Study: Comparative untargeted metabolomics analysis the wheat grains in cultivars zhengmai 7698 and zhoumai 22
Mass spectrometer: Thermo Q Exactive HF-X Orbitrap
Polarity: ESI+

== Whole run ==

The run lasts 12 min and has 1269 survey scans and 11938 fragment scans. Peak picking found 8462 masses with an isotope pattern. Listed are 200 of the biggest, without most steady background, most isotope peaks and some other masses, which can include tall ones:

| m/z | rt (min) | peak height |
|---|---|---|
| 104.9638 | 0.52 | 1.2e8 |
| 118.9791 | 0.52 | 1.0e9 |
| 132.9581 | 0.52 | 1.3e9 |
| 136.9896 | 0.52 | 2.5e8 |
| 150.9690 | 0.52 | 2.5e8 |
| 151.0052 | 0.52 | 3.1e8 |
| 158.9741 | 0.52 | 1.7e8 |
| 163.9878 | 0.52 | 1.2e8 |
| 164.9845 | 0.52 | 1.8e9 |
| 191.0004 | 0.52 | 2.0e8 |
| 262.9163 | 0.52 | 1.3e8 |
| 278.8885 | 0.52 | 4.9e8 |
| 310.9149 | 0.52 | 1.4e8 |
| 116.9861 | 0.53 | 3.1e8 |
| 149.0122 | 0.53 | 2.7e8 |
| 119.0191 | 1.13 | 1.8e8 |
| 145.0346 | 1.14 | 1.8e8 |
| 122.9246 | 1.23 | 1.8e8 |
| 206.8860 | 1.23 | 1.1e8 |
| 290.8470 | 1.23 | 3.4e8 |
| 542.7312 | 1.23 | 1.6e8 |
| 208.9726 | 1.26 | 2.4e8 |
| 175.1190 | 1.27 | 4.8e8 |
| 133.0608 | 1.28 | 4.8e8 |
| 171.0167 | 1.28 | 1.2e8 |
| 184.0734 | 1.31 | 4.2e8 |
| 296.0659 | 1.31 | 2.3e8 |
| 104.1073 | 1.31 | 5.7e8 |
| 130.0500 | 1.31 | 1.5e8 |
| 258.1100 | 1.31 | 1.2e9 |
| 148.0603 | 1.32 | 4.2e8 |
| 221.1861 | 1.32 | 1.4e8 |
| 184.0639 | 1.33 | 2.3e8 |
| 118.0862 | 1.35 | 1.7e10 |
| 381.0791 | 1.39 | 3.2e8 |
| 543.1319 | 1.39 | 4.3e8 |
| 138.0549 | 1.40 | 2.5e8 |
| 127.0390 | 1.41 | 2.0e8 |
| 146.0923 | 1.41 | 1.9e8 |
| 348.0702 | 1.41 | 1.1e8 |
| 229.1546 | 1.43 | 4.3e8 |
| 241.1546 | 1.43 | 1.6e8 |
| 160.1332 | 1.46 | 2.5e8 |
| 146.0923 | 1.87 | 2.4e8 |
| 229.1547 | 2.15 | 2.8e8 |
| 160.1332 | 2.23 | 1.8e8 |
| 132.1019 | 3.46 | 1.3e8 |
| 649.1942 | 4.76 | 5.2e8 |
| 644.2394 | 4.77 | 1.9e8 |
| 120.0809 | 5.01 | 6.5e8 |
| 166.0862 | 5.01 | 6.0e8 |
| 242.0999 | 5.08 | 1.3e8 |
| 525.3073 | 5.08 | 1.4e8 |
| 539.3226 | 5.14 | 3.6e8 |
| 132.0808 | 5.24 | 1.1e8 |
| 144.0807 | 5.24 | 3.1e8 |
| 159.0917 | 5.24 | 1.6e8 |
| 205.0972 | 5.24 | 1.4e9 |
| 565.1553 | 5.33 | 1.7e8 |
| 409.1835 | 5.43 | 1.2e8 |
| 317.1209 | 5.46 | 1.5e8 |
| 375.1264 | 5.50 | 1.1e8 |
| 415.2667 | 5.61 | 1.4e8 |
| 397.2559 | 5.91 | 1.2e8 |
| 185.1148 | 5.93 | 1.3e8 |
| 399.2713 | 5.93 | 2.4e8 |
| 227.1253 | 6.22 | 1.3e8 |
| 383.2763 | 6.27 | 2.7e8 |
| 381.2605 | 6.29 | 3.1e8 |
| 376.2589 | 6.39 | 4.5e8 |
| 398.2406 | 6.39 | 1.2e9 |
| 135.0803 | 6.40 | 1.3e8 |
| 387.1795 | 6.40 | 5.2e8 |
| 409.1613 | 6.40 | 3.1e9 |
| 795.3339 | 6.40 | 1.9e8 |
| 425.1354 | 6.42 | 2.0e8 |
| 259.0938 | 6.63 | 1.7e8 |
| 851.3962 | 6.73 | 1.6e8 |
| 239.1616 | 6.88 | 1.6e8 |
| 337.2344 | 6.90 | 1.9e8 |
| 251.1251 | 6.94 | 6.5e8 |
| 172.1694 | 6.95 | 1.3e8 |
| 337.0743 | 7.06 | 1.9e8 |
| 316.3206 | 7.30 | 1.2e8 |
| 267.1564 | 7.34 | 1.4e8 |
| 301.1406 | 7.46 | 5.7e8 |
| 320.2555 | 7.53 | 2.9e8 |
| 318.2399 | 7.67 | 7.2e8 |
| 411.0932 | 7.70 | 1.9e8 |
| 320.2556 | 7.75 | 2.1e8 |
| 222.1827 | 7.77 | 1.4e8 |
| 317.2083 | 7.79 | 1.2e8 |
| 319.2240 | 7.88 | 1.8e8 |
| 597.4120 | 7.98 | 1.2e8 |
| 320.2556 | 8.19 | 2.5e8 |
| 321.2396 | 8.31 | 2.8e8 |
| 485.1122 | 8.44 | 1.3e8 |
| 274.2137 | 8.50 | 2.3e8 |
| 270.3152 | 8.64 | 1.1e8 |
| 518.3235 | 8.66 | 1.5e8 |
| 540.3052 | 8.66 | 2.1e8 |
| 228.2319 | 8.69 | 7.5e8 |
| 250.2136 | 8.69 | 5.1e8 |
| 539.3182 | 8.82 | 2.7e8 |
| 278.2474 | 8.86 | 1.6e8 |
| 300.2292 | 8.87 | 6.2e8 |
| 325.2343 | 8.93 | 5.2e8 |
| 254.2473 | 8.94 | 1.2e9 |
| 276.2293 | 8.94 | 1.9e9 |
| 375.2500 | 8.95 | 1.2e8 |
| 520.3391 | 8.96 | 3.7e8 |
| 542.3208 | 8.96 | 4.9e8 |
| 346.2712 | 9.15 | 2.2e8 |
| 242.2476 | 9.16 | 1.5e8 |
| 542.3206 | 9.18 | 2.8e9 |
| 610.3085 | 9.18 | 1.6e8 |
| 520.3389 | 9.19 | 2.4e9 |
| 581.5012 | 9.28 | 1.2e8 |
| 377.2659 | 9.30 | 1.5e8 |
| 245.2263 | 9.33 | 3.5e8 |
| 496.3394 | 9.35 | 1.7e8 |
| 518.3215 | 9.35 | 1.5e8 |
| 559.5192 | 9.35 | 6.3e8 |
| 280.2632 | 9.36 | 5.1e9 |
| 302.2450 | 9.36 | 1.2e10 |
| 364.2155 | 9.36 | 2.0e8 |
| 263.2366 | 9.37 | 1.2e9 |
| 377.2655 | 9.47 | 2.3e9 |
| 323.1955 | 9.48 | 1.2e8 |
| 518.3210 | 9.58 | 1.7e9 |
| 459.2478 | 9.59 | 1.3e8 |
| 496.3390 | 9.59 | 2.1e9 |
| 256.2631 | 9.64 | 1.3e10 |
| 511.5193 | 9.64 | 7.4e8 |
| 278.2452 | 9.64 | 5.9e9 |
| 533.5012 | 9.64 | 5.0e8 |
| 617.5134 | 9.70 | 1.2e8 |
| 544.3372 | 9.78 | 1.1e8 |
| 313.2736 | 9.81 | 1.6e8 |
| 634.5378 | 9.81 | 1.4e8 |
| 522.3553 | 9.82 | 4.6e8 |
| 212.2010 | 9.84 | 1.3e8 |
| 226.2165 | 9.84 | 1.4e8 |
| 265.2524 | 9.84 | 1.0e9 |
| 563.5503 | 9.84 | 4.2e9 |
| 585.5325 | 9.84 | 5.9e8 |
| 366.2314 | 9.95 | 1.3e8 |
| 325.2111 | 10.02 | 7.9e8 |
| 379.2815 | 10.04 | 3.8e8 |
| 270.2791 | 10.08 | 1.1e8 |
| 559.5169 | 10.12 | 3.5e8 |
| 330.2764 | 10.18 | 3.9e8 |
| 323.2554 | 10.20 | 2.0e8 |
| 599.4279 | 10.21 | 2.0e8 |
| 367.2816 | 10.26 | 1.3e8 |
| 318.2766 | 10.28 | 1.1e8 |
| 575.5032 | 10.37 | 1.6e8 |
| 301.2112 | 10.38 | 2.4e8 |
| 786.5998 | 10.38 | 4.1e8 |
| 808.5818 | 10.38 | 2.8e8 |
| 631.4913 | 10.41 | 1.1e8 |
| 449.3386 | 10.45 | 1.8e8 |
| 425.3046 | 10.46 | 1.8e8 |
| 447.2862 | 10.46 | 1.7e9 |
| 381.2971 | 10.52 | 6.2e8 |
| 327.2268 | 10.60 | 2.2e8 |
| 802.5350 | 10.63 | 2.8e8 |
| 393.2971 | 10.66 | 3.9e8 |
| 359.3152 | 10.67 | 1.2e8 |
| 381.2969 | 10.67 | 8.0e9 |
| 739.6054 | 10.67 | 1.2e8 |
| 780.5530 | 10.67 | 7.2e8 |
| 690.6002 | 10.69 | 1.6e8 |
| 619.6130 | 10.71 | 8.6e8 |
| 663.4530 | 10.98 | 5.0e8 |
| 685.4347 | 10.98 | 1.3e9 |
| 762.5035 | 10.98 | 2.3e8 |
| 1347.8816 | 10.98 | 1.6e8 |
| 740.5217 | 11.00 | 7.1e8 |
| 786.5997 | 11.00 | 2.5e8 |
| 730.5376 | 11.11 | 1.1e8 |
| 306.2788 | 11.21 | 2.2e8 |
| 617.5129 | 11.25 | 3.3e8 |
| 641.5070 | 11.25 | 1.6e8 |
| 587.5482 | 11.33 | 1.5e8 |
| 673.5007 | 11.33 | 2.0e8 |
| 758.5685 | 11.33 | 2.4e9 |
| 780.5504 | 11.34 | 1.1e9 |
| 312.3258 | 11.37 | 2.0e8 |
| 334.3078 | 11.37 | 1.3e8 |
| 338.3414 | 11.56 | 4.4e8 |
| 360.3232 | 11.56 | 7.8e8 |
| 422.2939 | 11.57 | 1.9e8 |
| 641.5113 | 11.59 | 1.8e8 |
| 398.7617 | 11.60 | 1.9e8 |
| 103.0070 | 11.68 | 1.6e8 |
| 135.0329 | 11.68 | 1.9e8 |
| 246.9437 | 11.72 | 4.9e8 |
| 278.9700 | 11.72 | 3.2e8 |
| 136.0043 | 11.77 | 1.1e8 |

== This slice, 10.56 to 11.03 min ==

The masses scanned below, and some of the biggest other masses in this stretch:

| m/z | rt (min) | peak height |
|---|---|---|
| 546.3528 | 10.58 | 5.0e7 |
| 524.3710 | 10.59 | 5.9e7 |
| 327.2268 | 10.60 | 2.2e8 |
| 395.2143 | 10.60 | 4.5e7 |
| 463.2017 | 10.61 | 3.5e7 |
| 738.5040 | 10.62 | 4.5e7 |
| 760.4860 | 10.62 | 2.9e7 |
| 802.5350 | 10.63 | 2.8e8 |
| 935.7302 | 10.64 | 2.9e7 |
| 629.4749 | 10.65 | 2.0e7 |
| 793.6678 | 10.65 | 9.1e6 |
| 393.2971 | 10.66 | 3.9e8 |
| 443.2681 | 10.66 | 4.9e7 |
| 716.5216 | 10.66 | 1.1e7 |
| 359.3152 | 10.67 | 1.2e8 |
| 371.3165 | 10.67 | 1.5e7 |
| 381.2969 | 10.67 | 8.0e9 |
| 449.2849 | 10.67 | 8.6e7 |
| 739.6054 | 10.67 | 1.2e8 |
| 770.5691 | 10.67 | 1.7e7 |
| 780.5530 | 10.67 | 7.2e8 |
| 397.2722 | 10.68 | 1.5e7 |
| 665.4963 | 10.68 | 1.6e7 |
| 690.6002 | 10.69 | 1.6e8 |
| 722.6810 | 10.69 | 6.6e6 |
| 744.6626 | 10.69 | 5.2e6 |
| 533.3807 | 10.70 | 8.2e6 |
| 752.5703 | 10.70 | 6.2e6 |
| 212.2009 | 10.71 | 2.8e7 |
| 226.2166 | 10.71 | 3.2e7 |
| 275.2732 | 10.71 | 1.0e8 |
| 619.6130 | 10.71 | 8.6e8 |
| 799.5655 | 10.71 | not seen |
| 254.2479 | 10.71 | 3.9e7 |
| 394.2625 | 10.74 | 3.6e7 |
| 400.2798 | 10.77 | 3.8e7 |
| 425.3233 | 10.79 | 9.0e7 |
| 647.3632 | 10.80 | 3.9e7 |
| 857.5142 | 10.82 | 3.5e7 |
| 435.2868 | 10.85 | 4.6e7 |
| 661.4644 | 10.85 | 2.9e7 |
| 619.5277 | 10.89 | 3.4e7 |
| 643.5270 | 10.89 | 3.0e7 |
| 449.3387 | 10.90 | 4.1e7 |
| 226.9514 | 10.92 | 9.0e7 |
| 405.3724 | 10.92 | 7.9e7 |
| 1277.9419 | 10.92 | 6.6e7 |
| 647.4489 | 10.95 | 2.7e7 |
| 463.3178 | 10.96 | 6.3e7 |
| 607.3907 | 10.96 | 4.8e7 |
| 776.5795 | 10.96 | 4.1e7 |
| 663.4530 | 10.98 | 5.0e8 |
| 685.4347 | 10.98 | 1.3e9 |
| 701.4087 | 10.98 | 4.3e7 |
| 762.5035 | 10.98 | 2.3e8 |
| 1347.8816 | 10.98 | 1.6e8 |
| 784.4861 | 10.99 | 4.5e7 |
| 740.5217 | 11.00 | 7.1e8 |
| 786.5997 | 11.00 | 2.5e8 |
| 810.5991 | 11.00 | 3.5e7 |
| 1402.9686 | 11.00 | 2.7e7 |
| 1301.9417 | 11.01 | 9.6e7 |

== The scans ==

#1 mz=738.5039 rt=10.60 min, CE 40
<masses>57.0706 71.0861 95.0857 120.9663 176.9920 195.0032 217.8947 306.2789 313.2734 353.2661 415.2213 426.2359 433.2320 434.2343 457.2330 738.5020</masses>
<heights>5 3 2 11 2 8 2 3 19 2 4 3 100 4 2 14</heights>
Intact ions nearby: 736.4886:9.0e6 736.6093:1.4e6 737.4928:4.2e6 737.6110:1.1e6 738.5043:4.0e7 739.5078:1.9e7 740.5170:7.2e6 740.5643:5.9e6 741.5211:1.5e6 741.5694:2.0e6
[M+Na]+ of C39H74NO8P; probably LNAPE 16:0/N-18:2, CCCCCC=CCC=CCCCCCCCC(=O)NCCOP(=O)(O)OCC(O)COC(=O)CCCCCCCCCCCCCCC or a near isomer. Estimated probability 0.76. Class: Glycerophospholipids.
Peaks:
- 57.0706 = C4H9+
- 195.0032 = C3H9NaO6P+
- 313.2734 = C19H37O3+
- 433.2320 = C19H39NaO7P+
- 738.5020 = C39H74NNaO8P+ precursor

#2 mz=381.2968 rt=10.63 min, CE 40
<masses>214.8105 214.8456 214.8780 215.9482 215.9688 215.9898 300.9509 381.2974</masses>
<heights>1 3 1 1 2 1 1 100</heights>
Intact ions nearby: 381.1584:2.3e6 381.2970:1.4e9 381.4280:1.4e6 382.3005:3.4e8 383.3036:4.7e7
The ion is C21H42NaO4+. This ion alone may not settle the call.

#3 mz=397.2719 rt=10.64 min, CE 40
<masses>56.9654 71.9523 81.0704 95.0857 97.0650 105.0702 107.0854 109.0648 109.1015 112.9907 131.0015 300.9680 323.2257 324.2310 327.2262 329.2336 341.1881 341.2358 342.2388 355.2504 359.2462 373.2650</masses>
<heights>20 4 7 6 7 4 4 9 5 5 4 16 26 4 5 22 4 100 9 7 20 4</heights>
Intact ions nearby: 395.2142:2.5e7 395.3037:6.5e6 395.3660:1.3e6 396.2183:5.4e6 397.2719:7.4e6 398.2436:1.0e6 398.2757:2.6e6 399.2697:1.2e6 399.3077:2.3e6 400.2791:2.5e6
Appears at about the same time as scan 2, and the two masses fit one molecule, C21H42O4, as [M+Na]+ there and [M+K]+ here. That would make the ion C21H42KO4+.

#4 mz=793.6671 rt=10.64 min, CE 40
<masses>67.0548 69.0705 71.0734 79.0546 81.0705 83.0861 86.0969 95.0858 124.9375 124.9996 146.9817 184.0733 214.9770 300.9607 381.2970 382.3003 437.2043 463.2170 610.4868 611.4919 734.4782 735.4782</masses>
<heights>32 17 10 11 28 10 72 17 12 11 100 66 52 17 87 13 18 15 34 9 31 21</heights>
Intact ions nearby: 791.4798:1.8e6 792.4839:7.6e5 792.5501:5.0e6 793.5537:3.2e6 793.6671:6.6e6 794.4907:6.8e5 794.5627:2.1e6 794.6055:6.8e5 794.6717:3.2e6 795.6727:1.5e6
Fragments with one fitting formula: 95.0858 C7H11+, 86.0969 C5H12N+, 83.0861 C6H11+, 81.0705 C6H9+, 79.0546 C6H7+, 69.0705 C5H9+, 67.0548 C5H7+. Formula: undetermined. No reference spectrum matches.

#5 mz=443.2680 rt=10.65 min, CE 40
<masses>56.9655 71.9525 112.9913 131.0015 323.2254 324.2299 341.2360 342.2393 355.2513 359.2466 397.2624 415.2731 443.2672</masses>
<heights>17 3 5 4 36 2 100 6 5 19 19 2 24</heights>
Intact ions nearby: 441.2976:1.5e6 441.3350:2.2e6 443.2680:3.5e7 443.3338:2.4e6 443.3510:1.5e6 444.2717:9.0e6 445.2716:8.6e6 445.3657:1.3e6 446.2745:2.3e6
Precursor loses CH2O2 to 397.2624. Tentative formulas, best first: C21H39N4O4S+ 0.13. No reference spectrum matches.

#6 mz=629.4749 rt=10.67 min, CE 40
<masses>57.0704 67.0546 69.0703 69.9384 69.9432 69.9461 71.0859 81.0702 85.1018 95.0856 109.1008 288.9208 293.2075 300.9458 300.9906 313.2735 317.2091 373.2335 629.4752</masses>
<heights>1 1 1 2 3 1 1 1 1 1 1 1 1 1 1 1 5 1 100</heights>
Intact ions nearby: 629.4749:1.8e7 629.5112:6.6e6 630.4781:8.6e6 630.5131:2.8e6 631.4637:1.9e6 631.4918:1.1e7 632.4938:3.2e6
Best ion formula, uncertain: C37H66NaO6+.
Peaks:
- 57.0704 = C4H9+
- 67.0546 = C5H7+
- 69.0703 = C5H9+
- 71.0859 = C5H11+
- 81.0702 = C6H9+
- 85.1018 = C6H13+
- 95.0856 = C7H11+
- 109.1008 = C8H13+
- 313.2735 = C19H37O3+
- 317.2091 = C18H30NaO3+
- 629.4752 = C37H66NaO6+ precursor

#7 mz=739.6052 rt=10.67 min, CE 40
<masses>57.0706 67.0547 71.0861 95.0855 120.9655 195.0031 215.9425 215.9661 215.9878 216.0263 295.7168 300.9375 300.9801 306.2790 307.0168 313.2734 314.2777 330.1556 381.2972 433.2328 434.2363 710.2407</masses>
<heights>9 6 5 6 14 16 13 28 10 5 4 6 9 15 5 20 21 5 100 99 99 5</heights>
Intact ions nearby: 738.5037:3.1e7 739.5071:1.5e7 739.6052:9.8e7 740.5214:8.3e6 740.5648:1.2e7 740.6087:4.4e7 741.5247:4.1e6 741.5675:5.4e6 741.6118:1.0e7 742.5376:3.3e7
Appears at about the same time as scan 2, and the two masses fit one molecule, C21H42O4, as [M+Na]+ there and [2M+Na]+ here. That would make the ion C42H84NaO8+.

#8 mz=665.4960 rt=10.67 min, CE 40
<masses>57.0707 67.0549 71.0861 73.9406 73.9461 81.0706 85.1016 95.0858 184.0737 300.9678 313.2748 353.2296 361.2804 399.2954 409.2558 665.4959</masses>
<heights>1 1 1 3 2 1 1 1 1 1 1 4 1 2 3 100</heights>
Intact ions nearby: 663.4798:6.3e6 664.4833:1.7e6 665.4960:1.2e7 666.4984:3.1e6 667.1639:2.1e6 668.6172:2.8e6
Best ion formula, uncertain: C37H70NaO8+. Estimated probability 0.51.
Peaks:
- 57.0707 = C4H9+
- 67.0549 = C5H7+
- 71.0861 = C5H11+
- 81.0706 = C6H9+
- 85.1016 = C6H13+
- 95.0858 = C7H11+
- 313.2748 = C19H37O3+
- 353.2296 = C18H34NaO5+
- 409.2558 = C21H38NaO6+
- 665.4959 = C37H70NaO8+ precursor

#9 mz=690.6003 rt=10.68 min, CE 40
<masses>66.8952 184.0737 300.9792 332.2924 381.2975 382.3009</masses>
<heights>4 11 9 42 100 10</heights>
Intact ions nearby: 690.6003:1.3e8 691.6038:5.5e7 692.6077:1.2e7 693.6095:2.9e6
Best ion formula, uncertain: C41H81NNaO5+. This ion alone may not settle the call. Estimated probability 0.71.
Peaks:
- 332.2924 = C20H39NNaO+
- 381.2975 = C21H42NaO4+

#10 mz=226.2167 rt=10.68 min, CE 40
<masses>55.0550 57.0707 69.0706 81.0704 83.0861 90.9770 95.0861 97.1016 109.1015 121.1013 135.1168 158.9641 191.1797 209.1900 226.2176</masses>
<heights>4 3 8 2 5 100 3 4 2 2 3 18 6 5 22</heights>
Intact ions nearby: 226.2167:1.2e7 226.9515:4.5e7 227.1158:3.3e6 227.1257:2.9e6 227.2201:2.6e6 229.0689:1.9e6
The ion is C14H28NO+. Much of the strong signal is not assigned to this ion. The spectrum may be mixed.

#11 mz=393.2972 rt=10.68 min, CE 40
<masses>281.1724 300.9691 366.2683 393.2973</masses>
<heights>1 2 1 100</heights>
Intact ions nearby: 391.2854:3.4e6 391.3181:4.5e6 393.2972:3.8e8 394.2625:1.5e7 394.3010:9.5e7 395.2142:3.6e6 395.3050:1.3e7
Best ion formula, uncertain: C22H42NaO4+.

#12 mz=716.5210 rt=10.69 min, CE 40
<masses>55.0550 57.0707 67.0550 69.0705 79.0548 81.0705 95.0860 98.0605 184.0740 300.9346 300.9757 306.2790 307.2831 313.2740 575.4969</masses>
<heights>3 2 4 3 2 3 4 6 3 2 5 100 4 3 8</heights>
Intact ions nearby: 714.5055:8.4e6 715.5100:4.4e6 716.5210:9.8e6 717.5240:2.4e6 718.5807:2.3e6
Comes out with scan 1, and together they fit one molecule, C39H74NO8P, as [M+Na]+ there and [M+H]+ here. The ion is then C39H75NO8P+.
Peaks:
- 67.0550 = C5H7+
- 98.0605 = C5H8NO+
- 306.2790 = C20H36NO+

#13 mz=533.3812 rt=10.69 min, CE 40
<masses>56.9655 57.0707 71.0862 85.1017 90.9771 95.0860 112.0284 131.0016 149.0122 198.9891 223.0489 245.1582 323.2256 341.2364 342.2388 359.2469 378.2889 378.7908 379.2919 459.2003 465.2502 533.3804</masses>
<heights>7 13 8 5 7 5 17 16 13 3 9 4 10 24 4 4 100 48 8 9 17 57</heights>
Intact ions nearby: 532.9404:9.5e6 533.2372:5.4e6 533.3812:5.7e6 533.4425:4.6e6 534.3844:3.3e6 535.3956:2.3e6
Fragments with one fitting formula: 71.0862 C5H11+, 57.0707 C4H9+. Formula: undetermined. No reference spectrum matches. The spectrum may be mixed.

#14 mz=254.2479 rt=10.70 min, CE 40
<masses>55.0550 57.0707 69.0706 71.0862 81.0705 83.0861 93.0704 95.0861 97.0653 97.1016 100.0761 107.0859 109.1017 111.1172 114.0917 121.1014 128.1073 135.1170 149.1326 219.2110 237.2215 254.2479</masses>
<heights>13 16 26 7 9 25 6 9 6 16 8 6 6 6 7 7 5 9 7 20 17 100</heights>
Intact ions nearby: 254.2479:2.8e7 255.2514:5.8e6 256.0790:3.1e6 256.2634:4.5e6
Ion C16H32NO+, likely [M+H]+ of C16H31NO; structure open. Estimated probability 0.75. Class: Fatty Acyls.
Peaks:
- 55.0550 = C4H7+ (loss of C12H25NO)
- 57.0707 = C4H9+ (loss of C12H23NO)
- 69.0706 = C5H9+ (loss of C11H23NO)
- 71.0862 = C5H11+ (loss of C11H21NO)
- 81.0705 = C6H9+ (loss of C10H23NO)
- 83.0861 = C6H11+ (loss of C10H21NO)
- 93.0704 = C7H9+
- 95.0861 = C7H11+ (loss of C9H21NO)
- 97.0653 = C6H9O+ (loss of C10H23N)
- 97.1016 = C7H13+ (loss of C9H19NO)
- 100.0761 = C5H10NO+ (loss of C11H22)
- 107.0859 = C8H11+
- 109.1017 = C8H13+ (loss of C8H19NO)
- 111.1172 = C8H15+ (loss of C8H17NO)
- 114.0917 = C6H12NO+ (loss of C10H20)
- 121.1014 = C9H13+
- 128.1073 = C7H14NO+ (loss of C9H18)
- 135.1170 = C10H15+
- 219.2110 = C16H27+ (loss of H2O + NH3)
- 237.2215 = C16H29O+ (loss of NH3)
- 254.2479 = C16H32NO+ precursor

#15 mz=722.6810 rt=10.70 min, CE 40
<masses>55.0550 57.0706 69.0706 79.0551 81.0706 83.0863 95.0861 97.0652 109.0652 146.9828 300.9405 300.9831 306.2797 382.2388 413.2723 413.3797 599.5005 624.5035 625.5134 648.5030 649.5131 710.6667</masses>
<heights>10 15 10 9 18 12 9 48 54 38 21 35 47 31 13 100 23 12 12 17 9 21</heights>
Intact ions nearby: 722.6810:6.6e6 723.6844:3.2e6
Best ion formula, uncertain: C49H88NO2+. Estimated probability 0.81.
Peaks:
- 55.0550 = C4H7+
- 57.0706 = C4H9+
- 69.0706 = C5H9+
- 79.0551 = C6H7+
- 81.0706 = C6H9+
- 83.0863 = C6H11+
- 95.0861 = C7H11+
- 97.0652 = C6H9O+
- 109.0652 = C7H9O+
- 306.2797 = C20H36NO+
- 413.3797 = C29H49O+

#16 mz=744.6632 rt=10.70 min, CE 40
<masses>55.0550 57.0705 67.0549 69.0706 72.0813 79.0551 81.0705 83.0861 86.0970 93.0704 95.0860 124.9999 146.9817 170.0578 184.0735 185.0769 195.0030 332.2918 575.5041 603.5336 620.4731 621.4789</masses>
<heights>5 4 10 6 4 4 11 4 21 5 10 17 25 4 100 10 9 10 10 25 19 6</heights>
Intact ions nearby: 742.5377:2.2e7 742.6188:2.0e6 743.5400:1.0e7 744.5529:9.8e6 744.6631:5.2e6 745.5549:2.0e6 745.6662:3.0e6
Fragments with one fitting formula: 95.0860 C7H11+, 86.0970 C5H12N+, 81.0705 C6H9+, 69.0706 C5H9+, 67.0549 C5H7+, 55.0550 C4H7+. Formula: undetermined. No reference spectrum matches. The spectrum may be mixed.

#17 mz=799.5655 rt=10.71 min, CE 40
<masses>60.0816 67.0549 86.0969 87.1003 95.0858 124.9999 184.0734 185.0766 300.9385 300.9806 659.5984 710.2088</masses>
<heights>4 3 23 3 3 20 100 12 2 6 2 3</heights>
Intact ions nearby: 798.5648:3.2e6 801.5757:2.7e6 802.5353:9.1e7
Tentatively the lipid PC 36:4;O (C44H80NO9P, [M+H]+). What was isolated is the M+1 isotope of that ion. Estimated probability 0.60.

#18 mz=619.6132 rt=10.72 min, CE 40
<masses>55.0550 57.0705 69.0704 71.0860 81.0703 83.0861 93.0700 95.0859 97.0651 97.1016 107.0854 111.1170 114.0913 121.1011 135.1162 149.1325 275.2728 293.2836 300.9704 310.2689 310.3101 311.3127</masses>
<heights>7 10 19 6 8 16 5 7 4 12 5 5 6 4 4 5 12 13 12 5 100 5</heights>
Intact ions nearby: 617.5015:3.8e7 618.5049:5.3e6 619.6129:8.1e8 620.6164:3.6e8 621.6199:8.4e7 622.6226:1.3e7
Best ion formula, uncertain: C40H79N2O2+. Estimated probability 0.80.
Peaks:
- 55.0550 = C4H7+
- 57.0705 = C4H9+
- 69.0704 = C5H9+
- 71.0860 = C5H11+
- 81.0703 = C6H9+
- 83.0861 = C6H11+
- 93.0700 = C7H9+
- 95.0859 = C7H11+
- 97.0651 = C6H9O+
- 97.1016 = C7H13+
- 107.0854 = C8H11+
- 111.1170 = C8H15+
- 114.0913 = C6H12NO+
- 121.1011 = C9H13+
- 135.1162 = C10H15+
- 149.1325 = C11H17+
- 275.2728 = C20H35+
- 293.2836 = C20H37O+
- 310.3101 = C20H40NO+

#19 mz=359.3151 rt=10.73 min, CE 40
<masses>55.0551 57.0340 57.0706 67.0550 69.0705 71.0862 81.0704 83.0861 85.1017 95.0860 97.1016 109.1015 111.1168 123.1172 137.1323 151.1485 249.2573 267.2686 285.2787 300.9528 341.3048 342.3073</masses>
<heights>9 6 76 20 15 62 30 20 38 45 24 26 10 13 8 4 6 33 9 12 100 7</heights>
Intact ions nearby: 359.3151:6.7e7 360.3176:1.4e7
Comes out with scan 2, and together they fit one molecule, C21H42O4, as [M+Na]+ there and [M+H]+ here. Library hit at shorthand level: MG 18:0 | C21H42O4 | [M+H]+. The spectrum gives chain length, not branching or attachment site.
Peaks:
- 55.0551 = C4H7+
- 57.0340 = C3H5O+
- 57.0706 = C4H9+
- 67.0550 = C5H7+
- 69.0705 = C5H9+
- 71.0862 = C5H11+
- 81.0704 = C6H9+
- 83.0861 = C6H11+
- 85.1017 = C6H13+
- 95.0860 = C7H11+
- 97.1016 = C7H13+
- 109.1015 = C8H13+
- 111.1168 = C8H15+
- 123.1172 = C9H15+
- 137.1323 = C10H17+
- 151.1485 = C11H19+
- 249.2573 = C18H33+
- 267.2686 = C18H35O+ (loss of C3H8O3)
- 285.2787 = C18H37O2+ (loss of C3H6O2)
- 341.3048 = C21H41O3+ (loss of H2O)

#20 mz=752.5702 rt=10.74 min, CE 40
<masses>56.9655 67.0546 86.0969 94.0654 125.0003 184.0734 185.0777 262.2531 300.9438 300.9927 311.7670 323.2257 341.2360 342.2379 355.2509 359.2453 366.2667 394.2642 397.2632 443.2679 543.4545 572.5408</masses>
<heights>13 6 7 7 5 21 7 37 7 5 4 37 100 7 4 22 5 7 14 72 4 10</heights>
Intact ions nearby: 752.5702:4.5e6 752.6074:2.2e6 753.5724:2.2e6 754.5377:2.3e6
Tentatively the lipid PC 32:0;O (C40H81NO9P, [M]+). What was isolated is the M+2 isotope of that ion. Estimated probability 0.53.

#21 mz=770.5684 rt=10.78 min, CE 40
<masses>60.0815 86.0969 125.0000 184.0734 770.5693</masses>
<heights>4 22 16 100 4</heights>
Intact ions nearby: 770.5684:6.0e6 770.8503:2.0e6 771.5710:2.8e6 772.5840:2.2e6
The ion is C43H81NO8P+. Estimated probability 1.00. Class: Glycerophospholipids.
Peaks:
- 86.0969 = C5H12N+
- 125.0000 = C2H6O4P+
- 184.0734 = C5H15NO4P+
- 770.5693 = C43H81NO8P+ precursor

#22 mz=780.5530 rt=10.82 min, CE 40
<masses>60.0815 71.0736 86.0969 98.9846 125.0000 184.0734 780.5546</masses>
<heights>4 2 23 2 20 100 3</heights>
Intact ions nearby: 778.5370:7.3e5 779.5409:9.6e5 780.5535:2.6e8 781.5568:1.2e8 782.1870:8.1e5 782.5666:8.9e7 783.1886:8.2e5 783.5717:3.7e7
phosphatidylcholine; PC 36:5; C44H78NO8P; [M+H]+.
Peaks:
- 60.0815 = C3H10N+
- 86.0969 = C5H12N+
- 125.0000 = C2H6O4P+
- 184.0734 = C5H15NO4P+
- 780.5546 = C44H79NO8P+ precursor

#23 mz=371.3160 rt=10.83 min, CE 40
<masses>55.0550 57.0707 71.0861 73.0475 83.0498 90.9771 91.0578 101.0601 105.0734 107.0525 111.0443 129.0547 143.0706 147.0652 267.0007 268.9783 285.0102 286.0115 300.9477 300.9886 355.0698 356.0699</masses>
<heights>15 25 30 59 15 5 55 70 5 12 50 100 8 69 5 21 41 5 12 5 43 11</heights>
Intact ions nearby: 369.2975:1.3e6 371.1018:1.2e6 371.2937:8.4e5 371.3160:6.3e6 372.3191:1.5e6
The ion is C22H43O4+. Estimated probability 0.99.
Peaks:
- 55.0550 = C4H7+
- 57.0707 = C4H9+
- 71.0861 = C5H11+
- 83.0498 = C5H7O+
- 101.0601 = C5H9O2+
- 111.0443 = C6H7O2+
- 129.0547 = C6H9O3+
- 143.0706 = C7H11O3+
- 147.0652 = C6H11O4+

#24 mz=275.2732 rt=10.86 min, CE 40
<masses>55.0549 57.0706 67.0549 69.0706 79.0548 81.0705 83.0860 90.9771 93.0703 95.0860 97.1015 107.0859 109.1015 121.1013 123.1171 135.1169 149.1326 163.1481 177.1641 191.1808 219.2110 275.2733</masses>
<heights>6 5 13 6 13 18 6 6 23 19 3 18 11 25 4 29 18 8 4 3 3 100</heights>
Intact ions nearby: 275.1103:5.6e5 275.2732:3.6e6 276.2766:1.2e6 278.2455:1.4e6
Appears at about the same time as scan 18, whose fragments include this mass, so it may be a piece formed before the scan. From this scan alone: The ion is C20H35+. Estimated probability 1.00.
Peaks:
- 55.0549 = C4H7+
- 57.0706 = C4H9+
- 67.0549 = C5H7+
- 69.0706 = C5H9+
- 79.0548 = C6H7+ (loss of C14H28)
- 81.0705 = C6H9+ (loss of C14H26)
- 83.0860 = C6H11+ (loss of C14H24)
- 93.0703 = C7H9+ (loss of C13H26)
- 95.0860 = C7H11+ (loss of C13H24)
- 97.1015 = C7H13+ (loss of C13H22)
- 107.0859 = C8H11+ (loss of C12H24)
- 109.1015 = C8H13+ (loss of C12H22)
- 121.1013 = C9H13+ (loss of C11H22)
- 123.1171 = C9H15+ (loss of C11H20)
- 135.1169 = C10H15+ (loss of C10H20)
- 149.1326 = C11H17+ (loss of C9H18)
- 163.1481 = C12H19+ (loss of C8H16)
- 177.1641 = C13H21+ (loss of C7H14)
- 191.1808 = C14H23+ (loss of C6H12)
- 219.2110 = C16H27+ (loss of C4H8)
- 275.2733 = C20H35+ precursor

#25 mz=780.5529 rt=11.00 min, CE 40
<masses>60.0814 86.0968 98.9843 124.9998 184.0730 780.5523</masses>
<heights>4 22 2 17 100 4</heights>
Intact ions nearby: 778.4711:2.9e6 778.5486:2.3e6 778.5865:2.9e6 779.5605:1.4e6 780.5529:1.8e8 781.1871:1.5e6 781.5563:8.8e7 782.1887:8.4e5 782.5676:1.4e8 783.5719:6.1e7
Lipid: PC 36:5 (C44H78NO8P, [M+H]+).
Peaks:
- 86.0968 = C5H12N+
- 124.9998 = C2H6O4P+
- 184.0730 = C5H15NO4P+
- 780.5523 = C44H79NO8P+ precursor

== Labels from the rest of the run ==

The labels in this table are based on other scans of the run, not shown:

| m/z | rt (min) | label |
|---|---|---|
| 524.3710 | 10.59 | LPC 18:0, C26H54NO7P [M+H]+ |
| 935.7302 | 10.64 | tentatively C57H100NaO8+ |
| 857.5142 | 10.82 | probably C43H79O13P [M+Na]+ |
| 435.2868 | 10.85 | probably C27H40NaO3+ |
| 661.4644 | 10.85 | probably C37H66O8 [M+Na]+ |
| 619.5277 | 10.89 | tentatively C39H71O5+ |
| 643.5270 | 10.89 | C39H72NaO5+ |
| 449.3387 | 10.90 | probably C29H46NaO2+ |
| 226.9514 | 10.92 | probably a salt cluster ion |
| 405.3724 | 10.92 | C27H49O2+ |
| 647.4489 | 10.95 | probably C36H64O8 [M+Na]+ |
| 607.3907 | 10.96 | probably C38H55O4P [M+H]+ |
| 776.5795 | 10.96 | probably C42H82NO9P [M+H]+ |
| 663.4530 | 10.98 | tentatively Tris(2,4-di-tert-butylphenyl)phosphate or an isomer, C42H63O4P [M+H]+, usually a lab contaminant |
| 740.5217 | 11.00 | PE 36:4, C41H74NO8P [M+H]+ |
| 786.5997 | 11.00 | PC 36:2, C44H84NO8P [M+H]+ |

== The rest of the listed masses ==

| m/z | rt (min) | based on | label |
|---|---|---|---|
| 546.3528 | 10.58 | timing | probably [M+Na]+ of the molecule that gives 524.3710 (LPC 18:0) |
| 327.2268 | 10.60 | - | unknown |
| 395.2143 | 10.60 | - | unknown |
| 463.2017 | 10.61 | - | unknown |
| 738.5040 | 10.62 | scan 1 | likely LNAPE 16:0/N-18:2 or an isomer, C39H74NO8P [M+Na]+ |
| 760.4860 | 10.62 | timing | probably [M+2Na-H]+ of the molecule that gives 738.5040 (likely LNAPE 16:0/N-18:2 or an isomer) |
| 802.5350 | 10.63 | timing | probably [M+Na]+ of the molecule that gives 780.5530 (PC 36:5) |
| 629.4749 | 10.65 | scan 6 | tentatively C37H66NaO6+ |
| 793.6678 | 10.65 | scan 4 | unknown |
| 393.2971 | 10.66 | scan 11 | tentatively C22H42NaO4+ |
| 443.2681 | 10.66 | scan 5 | unknown |
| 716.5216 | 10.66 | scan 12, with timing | probably [M+H]+ of the molecule that gives 738.5040 (likely LNAPE 16:0/N-18:2 or an isomer) |
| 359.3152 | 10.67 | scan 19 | putatively MG 18:0, C21H42O4 [M+H]+ |
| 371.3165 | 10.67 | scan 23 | C22H43O4+ |
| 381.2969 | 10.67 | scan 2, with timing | probably [M+Na]+ of the molecule that gives 359.3152 (putatively MG 18:0) |
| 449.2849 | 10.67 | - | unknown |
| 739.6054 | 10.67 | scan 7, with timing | probably [2M+Na]+ of the molecule that gives 359.3152 (putatively MG 18:0) |
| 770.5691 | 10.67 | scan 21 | C43H81NO8P+ |
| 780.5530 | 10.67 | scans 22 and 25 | PC 36:5, C44H78NO8P [M+H]+ |
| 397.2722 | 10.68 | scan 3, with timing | probably [M+K]+ of the molecule that gives 359.3152 (putatively MG 18:0) |
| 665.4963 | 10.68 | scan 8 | tentatively C37H70NaO8+ |
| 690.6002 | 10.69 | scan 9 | tentatively C41H81NNaO5+ |
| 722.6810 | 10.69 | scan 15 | tentatively C49H88NO2+ |
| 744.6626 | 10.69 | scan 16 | unknown |
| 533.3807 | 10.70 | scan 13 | unknown |
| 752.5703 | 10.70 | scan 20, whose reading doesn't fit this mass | unknown |
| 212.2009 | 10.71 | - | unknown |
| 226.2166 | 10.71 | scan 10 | probably C14H28NO+ (the spectrum may be mixed) |
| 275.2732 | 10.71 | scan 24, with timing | C20H35+, probably an in-source fragment of the molecule that gives 619.6130 (tentatively C40H79N2O2+) |
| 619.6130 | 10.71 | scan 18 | tentatively C40H79N2O2+ |
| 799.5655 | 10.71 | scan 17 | perhaps an isotope peak of C44H81NO9P+ (not in the survey scan, so doubtful) |
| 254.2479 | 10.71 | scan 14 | probably C16H31NO [M+H]+ |
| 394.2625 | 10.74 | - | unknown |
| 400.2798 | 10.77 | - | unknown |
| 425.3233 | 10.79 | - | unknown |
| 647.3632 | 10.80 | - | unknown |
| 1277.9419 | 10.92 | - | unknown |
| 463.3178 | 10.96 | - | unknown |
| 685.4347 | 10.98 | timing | probably [M+Na]+ of the molecule that gives 663.4530 (tentatively Tris(2,4-di-tert-butylphenyl)phosphate or an isomer), usually a lab contaminant |
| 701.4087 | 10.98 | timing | probably [M+K]+ of the molecule that gives 663.4530 (tentatively Tris(2,4-di-tert-butylphenyl)phosphate or an isomer), usually a lab contaminant |
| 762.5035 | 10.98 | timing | probably [M+Na]+ of the molecule that gives 740.5217 (PE 36:4) |
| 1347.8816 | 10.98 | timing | probably [2M+Na]+ of the molecule that gives 663.4530 (tentatively Tris(2,4-di-tert-butylphenyl)phosphate or an isomer), usually a lab contaminant |
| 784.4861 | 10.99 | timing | probably [M+2Na-H]+ of the molecule that gives 740.5217 (PE 36:4) |
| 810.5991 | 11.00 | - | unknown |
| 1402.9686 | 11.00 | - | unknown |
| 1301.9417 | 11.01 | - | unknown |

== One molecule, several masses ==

- At 10.59 min, 2 masses probably come from one molecule, LPC 18:0 (C26H54NO7P): 524.3710 [M+H]+ and 546.3528 [M+Na]+.
- At 10.62 min, 3 masses probably come from one molecule, likely LNAPE 16:0/N-18:2 or an isomer (C39H74NO8P): 738.5040 [M+Na]+, 716.5216 [M+H]+ and 760.4860 [M+2Na-H]+.
- At 10.67 min, 2 masses probably come from one molecule, PC 36:5 (C44H78NO8P): 780.5530 [M+H]+ and 802.5350 [M+Na]+.
- At 10.67 min, 4 masses probably come from one molecule, putatively MG 18:0 (C21H42O4): 359.3152 [M+H]+, 381.2969 [M+Na]+, 397.2722 [M+K]+ and 739.6054 [2M+Na]+.
- At 10.98 min, 4 masses probably come from one molecule, tentatively Tris(2,4-di-tert-butylphenyl)phosphate or an isomer (C42H63O4P), usually a lab contaminant: 663.4530 [M+H]+, 685.4347 [M+Na]+, 701.4087 [M+K]+ and 1347.8816 [2M+Na]+.
- At 11.00 min, 3 masses probably come from one molecule, PE 36:4 (C41H74NO8P): 740.5217 [M+H]+, 762.5035 [M+Na]+ and 784.4861 [M+2Na-H]+.